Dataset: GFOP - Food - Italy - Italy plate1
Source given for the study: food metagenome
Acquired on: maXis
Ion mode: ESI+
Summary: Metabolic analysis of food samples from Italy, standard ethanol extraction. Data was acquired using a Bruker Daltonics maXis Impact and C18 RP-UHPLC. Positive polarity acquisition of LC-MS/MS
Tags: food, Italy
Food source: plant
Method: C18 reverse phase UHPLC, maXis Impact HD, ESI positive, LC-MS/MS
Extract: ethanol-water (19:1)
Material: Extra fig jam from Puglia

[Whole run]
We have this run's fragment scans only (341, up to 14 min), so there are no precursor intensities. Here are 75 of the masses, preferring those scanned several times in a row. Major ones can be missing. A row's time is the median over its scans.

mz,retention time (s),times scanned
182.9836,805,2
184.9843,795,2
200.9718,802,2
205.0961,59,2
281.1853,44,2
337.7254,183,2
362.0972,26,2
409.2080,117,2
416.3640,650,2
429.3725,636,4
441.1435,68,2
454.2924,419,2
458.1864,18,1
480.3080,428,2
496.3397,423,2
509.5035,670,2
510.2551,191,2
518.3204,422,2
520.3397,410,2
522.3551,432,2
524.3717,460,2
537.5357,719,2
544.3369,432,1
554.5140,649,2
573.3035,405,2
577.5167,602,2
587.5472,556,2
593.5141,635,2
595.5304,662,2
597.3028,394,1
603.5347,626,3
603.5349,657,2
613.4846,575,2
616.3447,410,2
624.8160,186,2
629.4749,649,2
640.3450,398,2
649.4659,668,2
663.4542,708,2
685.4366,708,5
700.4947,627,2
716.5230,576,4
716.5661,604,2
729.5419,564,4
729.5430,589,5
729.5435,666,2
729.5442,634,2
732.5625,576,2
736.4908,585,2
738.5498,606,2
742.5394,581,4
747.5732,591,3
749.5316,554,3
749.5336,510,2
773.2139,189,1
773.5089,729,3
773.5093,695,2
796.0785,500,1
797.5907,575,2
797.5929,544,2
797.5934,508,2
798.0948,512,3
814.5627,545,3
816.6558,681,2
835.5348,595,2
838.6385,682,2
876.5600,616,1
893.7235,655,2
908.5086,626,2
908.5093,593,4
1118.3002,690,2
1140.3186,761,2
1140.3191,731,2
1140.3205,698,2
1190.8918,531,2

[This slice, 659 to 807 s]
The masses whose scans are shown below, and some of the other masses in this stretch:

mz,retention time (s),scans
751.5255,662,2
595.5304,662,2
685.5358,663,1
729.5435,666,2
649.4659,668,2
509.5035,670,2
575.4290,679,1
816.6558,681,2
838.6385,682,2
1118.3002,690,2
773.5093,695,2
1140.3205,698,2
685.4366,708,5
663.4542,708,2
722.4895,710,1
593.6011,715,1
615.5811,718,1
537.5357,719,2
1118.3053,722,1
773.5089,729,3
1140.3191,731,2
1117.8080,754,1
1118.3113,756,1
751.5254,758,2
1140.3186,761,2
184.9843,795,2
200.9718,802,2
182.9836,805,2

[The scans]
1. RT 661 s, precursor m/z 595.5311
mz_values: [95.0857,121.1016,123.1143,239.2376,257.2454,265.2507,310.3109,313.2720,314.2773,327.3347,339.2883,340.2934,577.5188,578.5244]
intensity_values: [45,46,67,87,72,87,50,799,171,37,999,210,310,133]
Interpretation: Best ion formula, uncertain: C37H71O5+.
Fragment ions:
- 95.0857 C7H11+
- 257.2454 C16H33O2+
- 265.2507 C18H33O+
- 313.2720 C19H37O3+
- 339.2883 C21H39O3+
- 577.5188 C37H69O4+

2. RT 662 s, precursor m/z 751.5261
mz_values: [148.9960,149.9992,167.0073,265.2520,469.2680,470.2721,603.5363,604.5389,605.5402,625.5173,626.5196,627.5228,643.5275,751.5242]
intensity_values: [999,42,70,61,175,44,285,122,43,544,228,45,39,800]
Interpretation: Ion C41H77NaO8P+, likely [M+Na]+ of C41H77O8P; structure open. Estimated probability 0.97. Class: Glycerophospholipids.
Fragment ions:
- 148.9960 C2H7NaO4P+
- 167.0073 C2H9NaO5P+
- 265.2520 C18H33O+
- 751.5242 precursor

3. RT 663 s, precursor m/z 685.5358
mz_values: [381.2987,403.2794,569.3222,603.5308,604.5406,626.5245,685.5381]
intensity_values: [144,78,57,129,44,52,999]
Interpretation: Best ion formula, uncertain: C41H74NaO6+.
Fragment ions:
- 381.2987 C23H41O4+
- 604.5406 C39H72O4+•
- 685.5381 precursor

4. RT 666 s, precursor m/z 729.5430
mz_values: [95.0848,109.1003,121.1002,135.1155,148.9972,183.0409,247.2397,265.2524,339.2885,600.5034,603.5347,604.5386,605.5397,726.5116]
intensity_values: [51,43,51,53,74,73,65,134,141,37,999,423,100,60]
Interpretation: Ion C41H78O8P+, likely [M+H]+ of C41H77O8P; structure open. Estimated probability 0.92.
Fragment ions:
- 95.0848 C7H11+
- 109.1003 C8H13+
- 121.1002 C9H13+
- 135.1155 C10H15+
- 183.0409 C5H12O5P+
- 247.2397 C18H31+
- 265.2524 C18H33O+
- 339.2885 C21H39O3+
- 603.5347 C39H71O4+

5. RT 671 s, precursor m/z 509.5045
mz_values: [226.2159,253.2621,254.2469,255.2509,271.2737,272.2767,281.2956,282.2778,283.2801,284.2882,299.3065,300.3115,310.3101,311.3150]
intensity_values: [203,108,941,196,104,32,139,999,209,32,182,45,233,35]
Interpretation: Tentatively N-[2-(tetradecanoylamino)ethyl]hexadecanamide, CCCCCCCCCCCCCCCC(=O)NCCNC(=O)CCCCCCCCCCCCC or a related isomer (C32H64N2O2, [M+H]+). Estimated probability 0.50.
Fragment ions:
- 226.2159 C14H28NO+
- 253.2621 C16H33N2+
- 254.2469 C16H32NO+
- 271.2737 C16H35N2O+
- 282.2778 C18H36NO+
- 310.3101 C20H40NO+

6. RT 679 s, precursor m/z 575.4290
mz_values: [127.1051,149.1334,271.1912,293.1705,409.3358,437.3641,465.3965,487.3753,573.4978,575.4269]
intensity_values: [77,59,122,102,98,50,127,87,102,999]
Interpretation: Ion formula C33H60NaO6+; adduct and structure open. This scan alone may not settle the call.

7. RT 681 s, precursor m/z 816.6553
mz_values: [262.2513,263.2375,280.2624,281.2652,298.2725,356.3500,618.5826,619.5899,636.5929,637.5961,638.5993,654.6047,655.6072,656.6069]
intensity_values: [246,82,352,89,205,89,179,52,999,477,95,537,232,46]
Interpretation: Tentatively the lipid HexCer 40:1;O4 (C46H89NO10, [M+H]+). Estimated probability 0.67.
Fragment ions:
- 262.2513 C18H32N+
- 280.2624 C18H34NO+
- 298.2725 C18H36NO2+
- 356.3500 C22H46NO2+
- 636.5929 C40H78NO4+

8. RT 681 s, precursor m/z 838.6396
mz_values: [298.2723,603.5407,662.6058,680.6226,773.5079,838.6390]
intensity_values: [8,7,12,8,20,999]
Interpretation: Appears at about the same time as scan 7, and together they fit one molecule, C46H89NO10, as [M+H]+ there and [M+Na]+ here. The ion is then C46H89NNaO10+.
Fragment ions:
- 298.2723 C18H36NO2+
- 680.6226 C44H83NNaO2+
- 838.6390 precursor

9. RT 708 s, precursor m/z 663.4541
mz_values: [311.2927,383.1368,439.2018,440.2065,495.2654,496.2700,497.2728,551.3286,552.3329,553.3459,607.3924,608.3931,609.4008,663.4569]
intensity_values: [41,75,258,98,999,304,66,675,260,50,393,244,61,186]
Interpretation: [M+H]+, C42H63O4P, CC(C)(C)c1ccc(OP(=O)(Oc2ccc(C(C)(C)C)cc2C(C)(C)C)Oc2ccc(C(C)(C)C)cc2C(C)(C)C)c(C(C)(C)C)c1, Tris(2,4-di-tert-butylphenyl)phosphate [level 2]. Belongs to Organic acids and derivatives / Organic phosphoric acids and derivatives.
Fragment ions:
- 383.1368 C22H24O4P+
- 439.2018 C26H32O4P+
- 495.2654 C30H40O4P+
- 551.3286 C34H48O4P+
- 608.3931 C38H57O4P+•
- 609.4008 C38H58O4P+
- 663.4569 precursor

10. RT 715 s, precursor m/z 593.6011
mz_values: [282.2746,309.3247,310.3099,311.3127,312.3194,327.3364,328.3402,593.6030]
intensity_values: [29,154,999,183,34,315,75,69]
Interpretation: Likely CCCCCCCCCCCCCCCCCC(=O)NCCNC(=O)CCCCCCCCCCCCCCCCC or a close isomer (C38H76N2O2, [M+H]+). Estimated probability 0.75. Class: Fatty Acyls.
Fragment ions:
- 309.3247 C20H41N2+
- 310.3099 C20H40NO+
- 327.3364 C20H43N2O+

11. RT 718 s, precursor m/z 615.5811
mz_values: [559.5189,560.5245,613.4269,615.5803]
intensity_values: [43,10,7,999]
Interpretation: Appears at about the same time as scan 10, and together they fit one molecule, C38H76N2O2, as [M+H]+ there and [M+Na]+ here. So this ion is probably C38H76N2NaO2+.

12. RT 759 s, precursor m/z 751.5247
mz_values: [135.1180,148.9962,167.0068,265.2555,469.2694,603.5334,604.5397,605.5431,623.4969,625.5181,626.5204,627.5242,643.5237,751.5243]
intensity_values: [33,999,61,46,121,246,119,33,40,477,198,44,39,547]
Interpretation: Ion C41H77NaO8P+, likely [M+Na]+ of C41H77O8P; structure open. Estimated probability 0.97. Class: Glycerophospholipids.
Fragment ions:
- 148.9962 C2H7NaO4P+
- 167.0068 C2H9NaO5P+
- 469.2694 C25H42O6P+
- 603.5334 C39H71O4+
- 751.5243 precursor

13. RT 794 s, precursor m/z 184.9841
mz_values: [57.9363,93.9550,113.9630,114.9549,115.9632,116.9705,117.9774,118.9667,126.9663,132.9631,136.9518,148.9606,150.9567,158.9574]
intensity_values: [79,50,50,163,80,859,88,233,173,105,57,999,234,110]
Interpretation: Likely inorganic or metal-containing ion. Estimated probability 0.80.

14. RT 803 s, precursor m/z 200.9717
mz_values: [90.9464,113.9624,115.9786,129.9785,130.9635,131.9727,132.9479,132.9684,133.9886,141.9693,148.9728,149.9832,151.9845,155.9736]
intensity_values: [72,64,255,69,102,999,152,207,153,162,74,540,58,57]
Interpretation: Likely inorganic or metal-containing ion. Estimated probability 0.80.

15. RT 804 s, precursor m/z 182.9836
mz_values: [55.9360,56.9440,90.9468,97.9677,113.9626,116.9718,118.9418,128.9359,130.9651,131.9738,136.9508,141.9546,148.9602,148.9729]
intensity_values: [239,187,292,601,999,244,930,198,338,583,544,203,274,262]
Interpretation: Likely inorganic or metal-containing ion. Estimated probability 0.80.

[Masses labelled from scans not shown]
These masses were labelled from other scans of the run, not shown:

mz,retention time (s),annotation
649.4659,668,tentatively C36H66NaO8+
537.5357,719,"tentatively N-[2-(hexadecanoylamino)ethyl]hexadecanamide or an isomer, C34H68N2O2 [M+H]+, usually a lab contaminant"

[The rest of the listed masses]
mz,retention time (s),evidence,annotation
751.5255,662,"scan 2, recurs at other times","probably C41H77O8P [M+Na]+ (perhaps background, or a peak's tail)"
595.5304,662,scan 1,tentatively C37H71O5+
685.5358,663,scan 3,tentatively C41H74NaO6+
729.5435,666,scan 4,probably C41H77O8P [M+H]+
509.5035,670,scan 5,"tentatively N-[2-(tetradecanoylamino)ethyl]hexadecanamide or an isomer, C32H64N2O2 [M+H]+, usually a lab contaminant"
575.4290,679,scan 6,probably C33H60NaO6+
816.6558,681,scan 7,"tentatively HexCer 40:1;O4, C46H89NO10 [M+H]+"
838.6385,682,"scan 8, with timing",probably [M+Na]+ of the molecule that gives 816.6558 (tentatively HexCer 40:1;O4)
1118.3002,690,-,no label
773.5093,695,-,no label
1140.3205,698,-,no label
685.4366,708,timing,"probably [M+Na]+ of the molecule that gives 663.4542 (putatively Tris(2,4-di-tert-butylphenyl)phosphate), usually a lab contaminant"
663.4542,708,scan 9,"putatively Tris(2,4-di-tert-butylphenyl)phosphate, C42H63O4P [M+H]+, usually a lab contaminant"
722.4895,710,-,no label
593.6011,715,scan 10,"likely CCCCCCCCCCCCCCCCCC(=O)NCCNC(=O)CCCCCCCCCCCCCCCCC or an isomer, C38H76N2O2 [M+H]+, usually a lab contaminant"
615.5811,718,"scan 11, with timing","probably [M+Na]+ of the molecule that gives 593.6011 (C38H76N2O2), usually a lab contaminant"
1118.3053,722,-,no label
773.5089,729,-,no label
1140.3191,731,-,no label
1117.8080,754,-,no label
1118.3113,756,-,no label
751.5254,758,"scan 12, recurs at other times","probably C41H77O8P [M+Na]+ (perhaps background, or a peak's tail)"
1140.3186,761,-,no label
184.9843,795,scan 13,probably an inorganic or metal-containing ion
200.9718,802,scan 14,probably an inorganic or metal-containing ion
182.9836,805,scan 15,probably an inorganic or metal-containing ion

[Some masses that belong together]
- At 681 s, 2 masses probably come from one molecule, tentatively HexCer 40:1;O4 (C46H89NO10): 816.6558 [M+H]+ and 838.6385 [M+Na]+.
- At 708 s, 2 masses probably come from one molecule, putatively Tris(2,4-di-tert-butylphenyl)phosphate (C42H63O4P), usually a lab contaminant: 663.4542 [M+H]+ and 685.4366 [M+Na]+.
- At 715 s, 2 masses probably come from one molecule, likely CCCCCCCCCCCCCCCCCC(=O)NCCNC(=O)CCCCCCCCCCCCCCCCC or an isomer (C38H76N2O2), usually a lab contaminant: 593.6011 [M+H]+ and 615.5811 [M+Na]+.